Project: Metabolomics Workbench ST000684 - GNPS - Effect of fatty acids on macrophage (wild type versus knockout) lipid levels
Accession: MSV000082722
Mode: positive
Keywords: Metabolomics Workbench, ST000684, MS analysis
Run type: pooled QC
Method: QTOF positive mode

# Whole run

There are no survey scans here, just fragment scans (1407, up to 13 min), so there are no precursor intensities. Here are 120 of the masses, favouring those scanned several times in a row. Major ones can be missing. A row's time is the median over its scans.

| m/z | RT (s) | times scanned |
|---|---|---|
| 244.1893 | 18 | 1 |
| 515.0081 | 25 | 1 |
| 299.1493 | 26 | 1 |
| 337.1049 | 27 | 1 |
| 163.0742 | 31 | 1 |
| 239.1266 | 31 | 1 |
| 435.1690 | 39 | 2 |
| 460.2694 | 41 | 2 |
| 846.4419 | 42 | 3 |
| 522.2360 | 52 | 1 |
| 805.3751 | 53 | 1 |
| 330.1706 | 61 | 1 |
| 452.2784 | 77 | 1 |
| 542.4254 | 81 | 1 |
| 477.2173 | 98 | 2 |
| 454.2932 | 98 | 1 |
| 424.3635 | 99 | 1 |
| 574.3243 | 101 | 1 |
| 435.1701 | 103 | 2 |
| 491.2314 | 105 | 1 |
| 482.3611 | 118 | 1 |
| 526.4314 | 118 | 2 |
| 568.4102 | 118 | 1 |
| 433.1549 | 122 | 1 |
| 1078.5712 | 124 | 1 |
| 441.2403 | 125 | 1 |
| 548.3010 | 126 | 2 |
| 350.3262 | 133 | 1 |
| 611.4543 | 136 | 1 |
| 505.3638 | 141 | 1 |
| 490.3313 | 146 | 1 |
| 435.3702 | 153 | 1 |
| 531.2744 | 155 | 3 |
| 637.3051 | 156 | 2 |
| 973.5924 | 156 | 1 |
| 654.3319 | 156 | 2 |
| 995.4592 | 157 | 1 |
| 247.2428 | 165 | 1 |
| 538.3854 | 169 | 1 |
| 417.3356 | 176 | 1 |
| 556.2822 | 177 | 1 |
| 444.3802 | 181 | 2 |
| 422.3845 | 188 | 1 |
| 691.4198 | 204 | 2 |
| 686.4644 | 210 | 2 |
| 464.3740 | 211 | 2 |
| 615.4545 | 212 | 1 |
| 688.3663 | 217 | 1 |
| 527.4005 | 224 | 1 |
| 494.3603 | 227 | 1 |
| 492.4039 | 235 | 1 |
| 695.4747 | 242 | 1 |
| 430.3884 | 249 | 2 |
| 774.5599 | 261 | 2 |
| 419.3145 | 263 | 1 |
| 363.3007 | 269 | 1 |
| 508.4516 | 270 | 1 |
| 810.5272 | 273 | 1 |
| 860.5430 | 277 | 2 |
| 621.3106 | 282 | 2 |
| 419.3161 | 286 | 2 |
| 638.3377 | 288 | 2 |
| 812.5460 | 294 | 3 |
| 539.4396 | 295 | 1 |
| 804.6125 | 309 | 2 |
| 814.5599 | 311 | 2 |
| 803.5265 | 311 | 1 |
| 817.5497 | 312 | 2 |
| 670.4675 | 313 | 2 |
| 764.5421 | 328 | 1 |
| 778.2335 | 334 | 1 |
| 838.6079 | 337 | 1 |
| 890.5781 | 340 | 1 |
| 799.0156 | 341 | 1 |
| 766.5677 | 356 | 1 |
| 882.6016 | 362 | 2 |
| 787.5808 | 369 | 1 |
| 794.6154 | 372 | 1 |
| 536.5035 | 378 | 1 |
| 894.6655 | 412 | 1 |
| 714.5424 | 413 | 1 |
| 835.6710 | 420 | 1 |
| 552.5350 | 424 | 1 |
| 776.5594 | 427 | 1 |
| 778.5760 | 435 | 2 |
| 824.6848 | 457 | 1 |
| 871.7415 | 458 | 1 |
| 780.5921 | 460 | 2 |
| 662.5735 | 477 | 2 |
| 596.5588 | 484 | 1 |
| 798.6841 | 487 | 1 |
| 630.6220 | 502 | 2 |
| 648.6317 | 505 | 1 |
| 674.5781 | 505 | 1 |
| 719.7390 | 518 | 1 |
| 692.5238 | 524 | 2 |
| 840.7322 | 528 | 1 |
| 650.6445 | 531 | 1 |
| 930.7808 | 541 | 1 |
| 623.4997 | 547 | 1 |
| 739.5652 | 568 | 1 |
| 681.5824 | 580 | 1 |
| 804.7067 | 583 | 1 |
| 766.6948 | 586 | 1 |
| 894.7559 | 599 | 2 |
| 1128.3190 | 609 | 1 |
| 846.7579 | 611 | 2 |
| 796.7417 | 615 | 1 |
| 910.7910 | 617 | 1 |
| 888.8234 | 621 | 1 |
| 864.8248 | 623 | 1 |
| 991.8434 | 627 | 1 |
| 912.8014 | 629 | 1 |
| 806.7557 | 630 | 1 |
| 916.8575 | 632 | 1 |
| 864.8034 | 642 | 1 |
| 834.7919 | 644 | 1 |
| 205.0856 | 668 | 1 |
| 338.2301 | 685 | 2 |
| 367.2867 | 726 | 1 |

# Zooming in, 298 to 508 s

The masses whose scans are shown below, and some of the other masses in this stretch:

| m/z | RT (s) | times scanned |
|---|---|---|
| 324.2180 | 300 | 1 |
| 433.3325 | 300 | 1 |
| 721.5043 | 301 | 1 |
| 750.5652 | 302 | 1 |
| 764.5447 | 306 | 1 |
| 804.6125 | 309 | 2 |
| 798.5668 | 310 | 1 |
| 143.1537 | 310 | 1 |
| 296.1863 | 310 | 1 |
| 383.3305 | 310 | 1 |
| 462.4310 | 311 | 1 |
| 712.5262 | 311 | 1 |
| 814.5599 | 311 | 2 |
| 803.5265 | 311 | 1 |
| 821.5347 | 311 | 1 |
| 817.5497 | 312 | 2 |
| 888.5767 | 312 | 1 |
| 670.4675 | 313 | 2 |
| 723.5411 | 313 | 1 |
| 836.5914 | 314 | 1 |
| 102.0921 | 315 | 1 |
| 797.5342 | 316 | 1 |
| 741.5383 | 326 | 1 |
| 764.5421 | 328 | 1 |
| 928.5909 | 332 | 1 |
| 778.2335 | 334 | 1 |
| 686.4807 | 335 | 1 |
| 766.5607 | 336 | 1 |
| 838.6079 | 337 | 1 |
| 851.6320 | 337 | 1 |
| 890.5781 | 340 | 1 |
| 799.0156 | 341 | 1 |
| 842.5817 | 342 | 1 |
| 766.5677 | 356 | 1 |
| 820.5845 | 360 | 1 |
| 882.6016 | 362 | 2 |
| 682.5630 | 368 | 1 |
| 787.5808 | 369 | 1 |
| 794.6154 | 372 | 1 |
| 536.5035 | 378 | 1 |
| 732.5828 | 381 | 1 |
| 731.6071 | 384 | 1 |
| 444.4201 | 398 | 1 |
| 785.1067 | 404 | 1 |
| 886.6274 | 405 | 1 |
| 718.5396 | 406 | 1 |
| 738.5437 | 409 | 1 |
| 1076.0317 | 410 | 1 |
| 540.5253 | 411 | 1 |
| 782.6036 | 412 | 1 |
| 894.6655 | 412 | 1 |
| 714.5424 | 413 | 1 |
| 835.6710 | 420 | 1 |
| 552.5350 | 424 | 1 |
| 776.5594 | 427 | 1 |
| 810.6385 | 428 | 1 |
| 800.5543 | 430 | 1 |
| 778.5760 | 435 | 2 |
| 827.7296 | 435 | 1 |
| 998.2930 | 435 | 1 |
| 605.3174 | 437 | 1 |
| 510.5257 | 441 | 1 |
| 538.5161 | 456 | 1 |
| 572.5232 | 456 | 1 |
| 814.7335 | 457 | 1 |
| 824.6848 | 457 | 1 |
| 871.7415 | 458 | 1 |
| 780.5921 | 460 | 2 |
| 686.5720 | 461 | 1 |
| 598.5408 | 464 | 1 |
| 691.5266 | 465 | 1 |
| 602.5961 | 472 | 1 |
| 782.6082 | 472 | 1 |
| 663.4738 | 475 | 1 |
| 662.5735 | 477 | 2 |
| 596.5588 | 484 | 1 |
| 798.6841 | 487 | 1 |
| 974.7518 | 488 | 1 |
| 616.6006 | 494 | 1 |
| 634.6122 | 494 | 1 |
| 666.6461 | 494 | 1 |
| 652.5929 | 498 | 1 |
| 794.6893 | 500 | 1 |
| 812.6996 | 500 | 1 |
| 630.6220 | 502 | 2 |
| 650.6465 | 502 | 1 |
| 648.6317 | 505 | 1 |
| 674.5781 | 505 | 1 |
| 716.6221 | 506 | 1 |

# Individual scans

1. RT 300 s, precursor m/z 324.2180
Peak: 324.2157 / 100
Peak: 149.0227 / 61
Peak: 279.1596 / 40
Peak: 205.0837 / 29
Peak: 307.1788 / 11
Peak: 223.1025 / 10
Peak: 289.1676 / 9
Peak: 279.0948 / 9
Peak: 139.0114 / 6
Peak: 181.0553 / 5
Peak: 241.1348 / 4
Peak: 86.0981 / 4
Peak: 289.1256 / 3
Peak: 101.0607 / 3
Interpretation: Ion formula probably C18H30NO4+. This scan alone may not settle the call. Confidence 0.89.
Fragment ions:
- m/z 149.0227 C8H5O3+
- m/z 279.1596 C16H23O4+ (loss of C2H7N)
- m/z 324.2157 precursor

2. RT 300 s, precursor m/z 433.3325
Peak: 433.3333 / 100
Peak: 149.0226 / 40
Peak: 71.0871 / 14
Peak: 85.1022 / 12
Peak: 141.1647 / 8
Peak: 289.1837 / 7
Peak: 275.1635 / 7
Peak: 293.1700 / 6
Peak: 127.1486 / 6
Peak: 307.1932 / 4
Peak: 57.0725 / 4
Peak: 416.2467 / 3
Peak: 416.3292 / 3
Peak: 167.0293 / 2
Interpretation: Ion C27H45O4+, likely [M+H]+ of C27H44O4; structure open. This scan alone may not settle the call. Confidence 0.92.
Ranked candidates for C27H44O4 [M+H]+:
- 2-O-decyl 1-O-nonyl benzene-1,2-dicarboxylate, CCCCCCCCCCOC(=O)c1ccccc1C(=O)OCCCCCCCCC, p=0.13
- something else, p=0.87
Fragment ions:
- m/z 127.1486 C9H19+
- m/z 149.0226 C8H5O3+
- m/z 275.1635 C17H23O3+
- m/z 433.3333 precursor

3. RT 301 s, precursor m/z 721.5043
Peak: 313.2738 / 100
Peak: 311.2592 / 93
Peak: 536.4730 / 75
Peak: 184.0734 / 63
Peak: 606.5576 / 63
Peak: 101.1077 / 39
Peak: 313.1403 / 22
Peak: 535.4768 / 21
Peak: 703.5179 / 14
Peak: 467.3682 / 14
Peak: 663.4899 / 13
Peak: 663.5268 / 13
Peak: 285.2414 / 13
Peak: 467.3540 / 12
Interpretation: Fragments with one fitting formula: 101.1077 C5H13N2+.

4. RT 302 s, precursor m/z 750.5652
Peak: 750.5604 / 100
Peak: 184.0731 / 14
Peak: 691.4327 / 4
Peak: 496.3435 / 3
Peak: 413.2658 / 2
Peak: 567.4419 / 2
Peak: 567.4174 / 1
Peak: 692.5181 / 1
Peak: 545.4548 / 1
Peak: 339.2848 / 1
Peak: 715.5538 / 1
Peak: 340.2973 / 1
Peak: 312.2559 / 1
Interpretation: Likely the lipid PS O-34:0 (C40H80NO9P, [M+H]+). This scan alone may not settle the call. Confidence 0.71.
Fragment ions:
- m/z 184.0731 C5H15NO4P+
- m/z 413.2658 C19H42O7P+
- m/z 692.5181 C37H75NO8P+ (loss of C3H6O)
- m/z 750.5604 precursor

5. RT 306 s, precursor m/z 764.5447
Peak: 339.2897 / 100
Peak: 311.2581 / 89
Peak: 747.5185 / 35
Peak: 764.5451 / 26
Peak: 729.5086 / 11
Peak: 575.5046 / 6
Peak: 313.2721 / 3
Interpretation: Ion formula probably C40H79NO10P+.
Fragment ions:
- m/z 311.2581 C19H35O3+
- m/z 339.2897 C21H39O3+
- m/z 575.5046 C37H67O4+
- m/z 729.5086 C40H74O9P+ (loss of H2O + NH3)
- m/z 747.5185 C40H76O10P+ (loss of NH3)
- m/z 764.5451 precursor

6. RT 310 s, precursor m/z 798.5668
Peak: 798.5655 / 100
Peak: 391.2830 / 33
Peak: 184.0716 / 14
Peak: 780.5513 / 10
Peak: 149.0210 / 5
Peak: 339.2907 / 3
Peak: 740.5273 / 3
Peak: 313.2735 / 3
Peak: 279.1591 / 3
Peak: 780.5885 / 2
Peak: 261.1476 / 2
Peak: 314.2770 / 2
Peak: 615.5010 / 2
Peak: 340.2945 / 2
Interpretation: Ion C44H81NO9P+, likely [M+H]+ of C44H80NO9P; structure open. This scan alone may not settle the call. Confidence 0.83.
Fragment ions:
- m/z 261.1476 C16H21O3+
- m/z 279.1591 C16H23O4+
- m/z 313.2735 C19H37O3+
- m/z 339.2907 C21H39O3+
- m/z 391.2830 C24H39O4+
- m/z 780.5513 C44H79NO8P+ (loss of H2O)
- m/z 798.5655 precursor

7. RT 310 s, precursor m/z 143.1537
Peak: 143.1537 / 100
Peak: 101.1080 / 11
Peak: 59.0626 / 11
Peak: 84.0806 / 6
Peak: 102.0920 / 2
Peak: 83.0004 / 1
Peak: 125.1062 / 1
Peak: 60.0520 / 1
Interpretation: Ion C8H19N2+, likely [M+H]+ of C8H18N2; structure open. Confidence 0.87. Likely class: Organonitrogen compounds.
Ranked candidates for C8H18N2 [M+H]+:
- N,N'-di(propan-2-yl)ethene-1,2-diamine, CC(C)NC=CNC(C)C, p=0.06
- N,N'-di(propan-2-yl)ethanimidamide, CC(=NC(C)C)NC(C)C, p=0.06
- something else, p=0.88
Fragment ions:
- m/z 84.0806 C5H10N+ (loss of C3H9N)
- m/z 101.1080 C5H13N2+ (loss of C3H6)
- m/z 143.1537 precursor

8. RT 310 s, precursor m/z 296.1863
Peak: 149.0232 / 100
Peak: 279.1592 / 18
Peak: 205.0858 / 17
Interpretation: [M+NH4]+ of C16H22O4; probably Dibutyl phthalate, CCCCOC(=O)c1ccccc1C(=O)OCCCC or a near isomer. Confidence 0.90. Likely class: Benzene and substituted derivatives.
Ranked candidates for C16H22O4 [M+NH4]+:
- Dibutyl phthalate, CCCCOC(=O)c1ccccc1C(=O)OCCCC, p=0.45
- Diisobutyl phthalate, CC(C)COC(=O)c1ccccc1C(=O)OCC(C)C, p=0.03
- something else, p=0.52
Fragment ions:
- m/z 149.0232 C8H5O3+
- m/z 279.1592 C16H23O4+ (loss of NH3)

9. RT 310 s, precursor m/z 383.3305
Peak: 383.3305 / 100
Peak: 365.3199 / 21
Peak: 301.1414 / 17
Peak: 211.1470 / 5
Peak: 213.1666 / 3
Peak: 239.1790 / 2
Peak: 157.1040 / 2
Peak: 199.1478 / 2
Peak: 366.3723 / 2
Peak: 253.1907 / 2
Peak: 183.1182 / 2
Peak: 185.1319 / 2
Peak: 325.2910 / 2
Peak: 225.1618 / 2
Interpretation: Losses from the precursor: H2O to 365.3199.

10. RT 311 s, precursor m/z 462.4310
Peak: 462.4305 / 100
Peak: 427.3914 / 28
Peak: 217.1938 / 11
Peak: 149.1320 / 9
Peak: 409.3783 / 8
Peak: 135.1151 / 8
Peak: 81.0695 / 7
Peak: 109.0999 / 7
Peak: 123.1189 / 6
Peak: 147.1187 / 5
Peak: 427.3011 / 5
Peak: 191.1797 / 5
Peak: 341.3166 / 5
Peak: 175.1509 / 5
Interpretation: Ion formula C30H56NO2+; adduct and structure open.

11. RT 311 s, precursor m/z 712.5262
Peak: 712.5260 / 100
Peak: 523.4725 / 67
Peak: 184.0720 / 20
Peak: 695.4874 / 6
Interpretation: Formula candidates: C40H75NO7P+ 0.16; C42H70N3O6+ 0.12.

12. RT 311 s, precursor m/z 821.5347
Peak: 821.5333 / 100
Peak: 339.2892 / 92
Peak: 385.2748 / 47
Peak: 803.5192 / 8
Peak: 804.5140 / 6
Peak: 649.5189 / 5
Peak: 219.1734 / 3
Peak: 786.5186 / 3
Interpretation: Ion formula probably C46H78O10P+.
Fragment ions:
- m/z 339.2892 C21H39O3+
- m/z 385.2748 C25H37O3+
- m/z 803.5192 C46H76O9P+ (loss of H2O)
- m/z 821.5333 precursor

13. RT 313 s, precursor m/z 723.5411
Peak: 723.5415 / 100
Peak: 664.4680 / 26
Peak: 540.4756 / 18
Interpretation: A weak lead: SM 34:2;O2, C39H77N2O6P, [M+Na]+. Confidence 0.56.
Fragment ions:
- m/z 664.4680 C36H68NNaO6P+ (loss of C3H9N)
- m/z 723.5415 precursor

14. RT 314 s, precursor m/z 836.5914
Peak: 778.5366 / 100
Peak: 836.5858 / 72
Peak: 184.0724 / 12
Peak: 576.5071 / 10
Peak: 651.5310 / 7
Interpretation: Ion formula probably C44H84NO13+. What was isolated is the M+2 isotope of that ion.

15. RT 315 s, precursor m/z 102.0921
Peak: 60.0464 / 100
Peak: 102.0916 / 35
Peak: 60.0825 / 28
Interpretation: Ion formula probably C5H12NO+.

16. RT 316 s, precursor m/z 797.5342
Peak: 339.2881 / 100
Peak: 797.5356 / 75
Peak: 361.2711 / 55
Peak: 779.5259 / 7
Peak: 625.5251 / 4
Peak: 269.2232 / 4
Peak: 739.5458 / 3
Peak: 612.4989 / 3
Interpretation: Ion formula probably C44H78O10P+.
Fragment ions:
- m/z 339.2881 C21H39O3+
- m/z 797.5356 precursor

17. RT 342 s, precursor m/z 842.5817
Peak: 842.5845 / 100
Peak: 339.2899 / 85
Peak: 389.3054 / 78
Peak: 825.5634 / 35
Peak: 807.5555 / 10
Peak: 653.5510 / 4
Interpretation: Ion formula probably C46H83NO10P+.

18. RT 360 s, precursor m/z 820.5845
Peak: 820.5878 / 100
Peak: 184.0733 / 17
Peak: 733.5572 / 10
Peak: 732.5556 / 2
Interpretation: Ion C47H83NO8P+, likely [M+H]+ of C47H82NO8P; structure open. Confidence 0.85.
Fragment ions:
- m/z 184.0733 C5H15NO4P+
- m/z 820.5878 precursor

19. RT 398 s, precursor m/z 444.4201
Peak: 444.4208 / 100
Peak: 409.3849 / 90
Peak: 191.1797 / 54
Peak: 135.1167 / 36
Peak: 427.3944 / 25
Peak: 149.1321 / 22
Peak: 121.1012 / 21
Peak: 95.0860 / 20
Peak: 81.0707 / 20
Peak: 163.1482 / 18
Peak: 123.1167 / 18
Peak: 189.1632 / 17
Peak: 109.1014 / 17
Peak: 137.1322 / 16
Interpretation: Ion C30H54NO+, likely [M+NH4]+ of C30H50O; structure open. Confidence 0.87.
Fragment ions:
- m/z 81.0707 C6H9+
- m/z 95.0860 C7H11+
- m/z 109.1014 C8H13+
- m/z 121.1012 C9H13+
- m/z 123.1167 C9H15+
- m/z 135.1167 C10H15+
- m/z 137.1322 C10H17+
- m/z 149.1321 C11H17+
- m/z 163.1482 C12H19+
- m/z 189.1632 C14H21+
- m/z 191.1797 C14H23+
- m/z 427.3944 C30H51O+ (loss of NH3)
- m/z 444.4208 precursor

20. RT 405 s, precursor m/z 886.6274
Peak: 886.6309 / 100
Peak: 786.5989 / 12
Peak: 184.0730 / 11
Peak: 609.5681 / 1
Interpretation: Ion formula probably C52H89NO8P+. Confidence 0.68.
Fragment ions:
- m/z 184.0730 C5H15NO4P+
- m/z 886.6309 precursor

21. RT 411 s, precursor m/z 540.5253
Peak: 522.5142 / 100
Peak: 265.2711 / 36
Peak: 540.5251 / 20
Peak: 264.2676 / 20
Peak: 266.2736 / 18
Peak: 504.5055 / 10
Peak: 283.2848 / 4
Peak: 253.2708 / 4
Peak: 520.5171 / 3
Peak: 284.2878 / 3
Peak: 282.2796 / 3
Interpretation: Ion formula probably C34H68NO3+. What was isolated is the M+2 isotope of that ion.

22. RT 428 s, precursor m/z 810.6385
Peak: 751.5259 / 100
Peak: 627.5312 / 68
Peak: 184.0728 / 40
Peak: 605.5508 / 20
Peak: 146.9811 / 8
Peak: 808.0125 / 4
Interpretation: Ion formula probably C47H89NO7P+. Confidence 0.81.
Fragment ions:
- m/z 184.0728 C5H15NO4P+
- m/z 605.5508 C39H73O4+
- m/z 627.5312 C41H71O4+

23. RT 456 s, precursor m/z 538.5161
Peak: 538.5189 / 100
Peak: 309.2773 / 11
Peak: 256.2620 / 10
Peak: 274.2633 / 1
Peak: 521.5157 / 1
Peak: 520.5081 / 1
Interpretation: Ion C34H68NO3+, likely [M+H]+ of C34H67NO3; structure open. Confidence 0.82.
Fragment ions:
- m/z 256.2620 C16H34NO+
- m/z 309.2773 C20H37O2+
- m/z 520.5081 C34H66NO2+ (loss of H2O)
- m/z 538.5189 precursor

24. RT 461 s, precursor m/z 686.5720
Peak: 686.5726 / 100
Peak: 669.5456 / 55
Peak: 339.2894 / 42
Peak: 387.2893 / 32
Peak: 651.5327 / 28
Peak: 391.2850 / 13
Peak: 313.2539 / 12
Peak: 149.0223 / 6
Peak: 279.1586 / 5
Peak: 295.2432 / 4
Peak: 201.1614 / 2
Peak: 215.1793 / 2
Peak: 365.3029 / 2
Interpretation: diacylglycerol; DG 18:1_22:5; C43H72O5; [M+NH4]+.
Fragment ions:
- m/z 149.0223 C8H5O3+
- m/z 279.1586 C16H23O4+
- m/z 295.2432 C22H31+
- m/z 313.2539 C22H33O+
- m/z 339.2894 C21H39O3+
- m/z 387.2893 C25H39O3+
- m/z 391.2850 C24H39O4+
- m/z 651.5327 C43H71O4+ (loss of H2O + NH3)
- m/z 669.5456 C43H73O5+ (loss of NH3)
- m/z 686.5726 precursor

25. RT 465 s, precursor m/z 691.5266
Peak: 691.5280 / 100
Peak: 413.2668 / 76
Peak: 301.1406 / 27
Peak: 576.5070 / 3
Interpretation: Elutes with scan 24, and together they fit one molecule, C43H72O5, as [M+NH4]+ there and [M+Na]+ here. The ion is then C43H72NaO5+.
Fragment ions:
- m/z 301.1406 C16H22NaO4+
- m/z 691.5280 precursor

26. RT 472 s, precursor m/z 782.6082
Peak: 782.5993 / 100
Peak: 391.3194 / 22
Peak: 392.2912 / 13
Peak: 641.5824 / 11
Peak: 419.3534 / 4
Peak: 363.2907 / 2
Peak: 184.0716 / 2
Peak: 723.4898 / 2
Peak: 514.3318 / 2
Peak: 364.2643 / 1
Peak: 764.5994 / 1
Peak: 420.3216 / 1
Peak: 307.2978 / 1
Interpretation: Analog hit: PE O-40:2 | [M+H]+ | delta -4.0313 | -H4. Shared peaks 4, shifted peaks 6. Ion C45H85NO7P+, neutral C45H84NO7P. The link is tentative.
Fragment ions:
- m/z 307.2978 C21H39O+
- m/z 364.2643 C25H34NO+
- m/z 392.2912 C20H43NO4P+
- m/z 419.3534 C27H47O3+
- m/z 641.5824 C43H77O3+
- m/z 782.5993 precursor

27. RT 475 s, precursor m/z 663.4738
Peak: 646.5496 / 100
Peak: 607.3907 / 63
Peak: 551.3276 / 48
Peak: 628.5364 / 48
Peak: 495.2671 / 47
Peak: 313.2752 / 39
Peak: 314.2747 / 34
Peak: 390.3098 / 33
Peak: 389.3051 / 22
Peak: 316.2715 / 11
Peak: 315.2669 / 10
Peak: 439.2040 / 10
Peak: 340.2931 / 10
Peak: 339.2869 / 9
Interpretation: Ion formula probably C41H68KO4+. Another ion of the same compound would help confirm this.

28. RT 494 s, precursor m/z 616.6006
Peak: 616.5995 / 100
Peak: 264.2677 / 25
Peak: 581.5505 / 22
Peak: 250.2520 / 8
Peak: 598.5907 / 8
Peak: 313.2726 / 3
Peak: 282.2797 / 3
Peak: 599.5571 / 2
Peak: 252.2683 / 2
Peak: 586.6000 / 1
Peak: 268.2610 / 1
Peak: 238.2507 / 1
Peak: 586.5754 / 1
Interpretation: Ion formula probably C41H78NO2+. Confidence 0.59.
Fragment ions:
- m/z 250.2520 C17H32N+
- m/z 252.2683 C17H34N+
- m/z 264.2677 C18H34N+
- m/z 282.2797 C18H36NO+
- m/z 598.5907 C41H76NO+ (loss of H2O)
- m/z 616.5995 precursor

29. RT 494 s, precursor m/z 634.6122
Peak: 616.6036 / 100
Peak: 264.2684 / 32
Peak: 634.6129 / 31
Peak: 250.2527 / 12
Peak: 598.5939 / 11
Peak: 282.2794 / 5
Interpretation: Cer 41:2;O2, C41H79NO3, [M+H]+; ceramide by its class-specific fragments.
Fragment ions:
- m/z 250.2527 C17H32N+
- m/z 264.2684 C18H34N+
- m/z 282.2794 C18H36NO+
- m/z 598.5939 C41H76NO+ (loss of 2 H2O)
- m/z 616.6036 C41H78NO2+ (loss of H2O)
- m/z 634.6129 precursor

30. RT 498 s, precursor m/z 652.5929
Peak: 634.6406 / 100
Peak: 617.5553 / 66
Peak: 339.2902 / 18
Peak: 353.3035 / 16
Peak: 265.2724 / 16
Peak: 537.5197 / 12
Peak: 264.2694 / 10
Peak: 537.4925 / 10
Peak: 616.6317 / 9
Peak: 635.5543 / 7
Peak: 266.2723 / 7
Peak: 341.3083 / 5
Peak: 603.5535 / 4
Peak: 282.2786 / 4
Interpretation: Ion formula probably C40H78NO5+. This scan alone may not settle the call.

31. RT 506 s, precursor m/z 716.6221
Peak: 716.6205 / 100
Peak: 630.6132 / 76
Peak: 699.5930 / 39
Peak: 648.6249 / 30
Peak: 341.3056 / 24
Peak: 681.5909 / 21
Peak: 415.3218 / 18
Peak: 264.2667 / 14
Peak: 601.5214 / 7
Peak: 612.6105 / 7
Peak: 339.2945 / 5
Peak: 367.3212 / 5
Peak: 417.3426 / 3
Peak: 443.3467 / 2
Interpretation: Ion formula C45H82NO5+; adduct and structure open. Confidence 0.97.
Fragment ions:
- m/z 341.3056 C21H41O3+
- m/z 367.3212 C23H43O3+
- m/z 415.3218 C27H43O3+
- m/z 612.6105 C42H78NO+
- m/z 699.5930 C45H79O5+ (loss of NH3)
- m/z 716.6205 precursor

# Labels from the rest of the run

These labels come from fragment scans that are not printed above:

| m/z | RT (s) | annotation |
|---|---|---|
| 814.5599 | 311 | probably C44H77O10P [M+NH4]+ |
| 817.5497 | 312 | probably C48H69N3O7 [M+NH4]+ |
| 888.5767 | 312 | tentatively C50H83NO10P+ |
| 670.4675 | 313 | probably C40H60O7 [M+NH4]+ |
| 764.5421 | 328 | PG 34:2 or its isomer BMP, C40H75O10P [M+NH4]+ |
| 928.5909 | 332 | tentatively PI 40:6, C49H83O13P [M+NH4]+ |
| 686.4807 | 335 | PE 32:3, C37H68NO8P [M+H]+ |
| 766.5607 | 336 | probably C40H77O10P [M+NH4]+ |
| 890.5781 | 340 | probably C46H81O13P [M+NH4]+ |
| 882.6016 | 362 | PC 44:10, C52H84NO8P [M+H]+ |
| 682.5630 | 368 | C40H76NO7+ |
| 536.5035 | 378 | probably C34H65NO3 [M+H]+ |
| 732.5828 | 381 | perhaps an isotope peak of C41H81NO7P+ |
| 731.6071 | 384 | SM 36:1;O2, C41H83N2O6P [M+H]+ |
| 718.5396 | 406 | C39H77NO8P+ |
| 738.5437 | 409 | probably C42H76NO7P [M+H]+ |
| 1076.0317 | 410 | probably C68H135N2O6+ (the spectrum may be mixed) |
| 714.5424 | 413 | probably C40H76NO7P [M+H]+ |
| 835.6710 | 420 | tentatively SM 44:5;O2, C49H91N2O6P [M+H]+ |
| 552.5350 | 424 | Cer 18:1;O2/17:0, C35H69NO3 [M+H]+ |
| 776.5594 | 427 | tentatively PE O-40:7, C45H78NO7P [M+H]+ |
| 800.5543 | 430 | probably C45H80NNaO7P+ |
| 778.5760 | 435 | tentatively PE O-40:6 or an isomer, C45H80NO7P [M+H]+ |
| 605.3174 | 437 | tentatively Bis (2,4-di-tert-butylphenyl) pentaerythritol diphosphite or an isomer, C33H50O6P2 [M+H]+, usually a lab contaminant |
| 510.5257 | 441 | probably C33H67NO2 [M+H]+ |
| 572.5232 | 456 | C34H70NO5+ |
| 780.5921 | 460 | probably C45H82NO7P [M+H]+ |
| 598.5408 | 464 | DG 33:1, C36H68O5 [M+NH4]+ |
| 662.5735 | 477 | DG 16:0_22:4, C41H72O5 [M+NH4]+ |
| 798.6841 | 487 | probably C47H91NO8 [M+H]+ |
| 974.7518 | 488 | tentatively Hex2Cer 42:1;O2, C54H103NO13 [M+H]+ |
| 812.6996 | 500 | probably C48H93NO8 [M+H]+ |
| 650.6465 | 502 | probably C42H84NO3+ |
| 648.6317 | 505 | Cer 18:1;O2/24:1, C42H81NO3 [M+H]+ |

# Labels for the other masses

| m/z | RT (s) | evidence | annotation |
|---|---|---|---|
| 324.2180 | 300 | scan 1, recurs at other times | tentatively C18H30NO4+ (perhaps background, or a peak's tail) |
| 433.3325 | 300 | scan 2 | probably C27H44O4 [M+H]+ |
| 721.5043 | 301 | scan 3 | unlabelled |
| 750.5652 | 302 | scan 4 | likely PS O-34:0, C40H80NO9P [M+H]+ |
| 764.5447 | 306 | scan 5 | tentatively C40H79NO10P+ |
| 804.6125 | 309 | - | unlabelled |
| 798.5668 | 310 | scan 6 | probably C44H80NO9P [M+H]+ |
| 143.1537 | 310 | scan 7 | probably C8H18N2 [M+H]+ |
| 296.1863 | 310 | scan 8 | likely Dibutyl phthalate or an isomer, C16H22O4 [M+NH4]+, usually a lab contaminant |
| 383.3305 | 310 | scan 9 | unlabelled |
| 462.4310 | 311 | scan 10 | probably C30H56NO2+ |
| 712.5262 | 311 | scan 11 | unlabelled |
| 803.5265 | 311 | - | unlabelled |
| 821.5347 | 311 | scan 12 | tentatively C46H78O10P+ |
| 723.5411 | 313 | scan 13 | tentatively SM 34:2;O2, C39H77N2O6P [M+Na]+ |
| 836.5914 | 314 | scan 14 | perhaps an isotope peak of C44H84NO13+ |
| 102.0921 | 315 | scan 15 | tentatively C5H12NO+ |
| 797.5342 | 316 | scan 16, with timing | probably [M+H]+ of the molecule that gives 814.5599 (C44H77O10P) |
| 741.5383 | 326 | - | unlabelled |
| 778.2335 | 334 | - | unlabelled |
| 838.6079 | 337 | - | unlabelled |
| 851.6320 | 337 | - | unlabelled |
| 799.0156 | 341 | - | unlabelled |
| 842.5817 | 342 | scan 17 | perhaps an isotope peak of C46H83NO10P+ |
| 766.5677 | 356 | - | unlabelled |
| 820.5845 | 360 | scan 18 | probably C47H82NO8P [M+H]+ |
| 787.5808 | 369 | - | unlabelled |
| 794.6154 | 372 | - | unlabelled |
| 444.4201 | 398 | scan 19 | probably C30H50O [M+NH4]+ |
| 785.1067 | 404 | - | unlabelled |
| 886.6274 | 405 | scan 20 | tentatively C52H89NO8P+ |
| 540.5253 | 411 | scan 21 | perhaps an isotope peak of C34H68NO3+ |
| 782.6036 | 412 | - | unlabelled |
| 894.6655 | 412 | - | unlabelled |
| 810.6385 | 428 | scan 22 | tentatively C47H89NO7P+ |
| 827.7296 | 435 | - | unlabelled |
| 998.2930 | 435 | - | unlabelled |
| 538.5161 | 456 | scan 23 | probably C34H67NO3 [M+H]+ |
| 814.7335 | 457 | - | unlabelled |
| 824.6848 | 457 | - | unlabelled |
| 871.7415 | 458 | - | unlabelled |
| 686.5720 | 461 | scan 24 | DG 18:1_22:5, C43H72O5 [M+NH4]+ |
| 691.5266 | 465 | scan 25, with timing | probably [M+Na]+ of the molecule that gives 686.5720 (DG 18:1_22:5) |
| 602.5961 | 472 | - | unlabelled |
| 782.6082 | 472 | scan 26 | probably C45H84NO7P [M+H]+ |
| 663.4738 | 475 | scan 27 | tentatively C41H68KO4+ |
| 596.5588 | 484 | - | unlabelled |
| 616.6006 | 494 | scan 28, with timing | probably [M+H-H2O]+ of the molecule that gives 634.6122 (Cer 41:2;O2) |
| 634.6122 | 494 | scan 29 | Cer 41:2;O2, C41H79NO3 [M+H]+ |
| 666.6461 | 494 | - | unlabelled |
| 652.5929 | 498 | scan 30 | tentatively C40H78NO5+ |
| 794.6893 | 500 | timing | probably [M+H-H2O]+ of the molecule that gives 812.6996 (C48H93NO8) |
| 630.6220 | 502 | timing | probably [M+H-H2O]+ of the molecule that gives 648.6317 (Cer 18:1;O2/24:1) |
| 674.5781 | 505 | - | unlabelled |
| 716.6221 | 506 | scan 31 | C45H82NO5+ |

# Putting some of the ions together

- At 311 s, 2 masses probably come from one molecule, C44H77O10P: 814.5599 [M+NH4]+ and 797.5342 [M+H]+.
- At 461 s, 2 masses probably come from one molecule, DG 18:1_22:5 (C43H72O5): 686.5720 [M+NH4]+ and 691.5266 [M+Na]+.
- At 494 s, 2 masses probably come from one molecule, Cer 41:2;O2 (C41H79NO3): 634.6122 [M+H]+ and 616.6006 [M+H-H2O]+.
- At 500 s, 2 masses probably come from one molecule, C48H93NO8: 812.6996 [M+H]+ and 794.6893 [M+H-H2O]+.
- At 505 s, 2 masses probably come from one molecule, Cer 18:1;O2/24:1 (C42H81NO3): 648.6317 [M+H]+ and 630.6220 [M+H-H2O]+.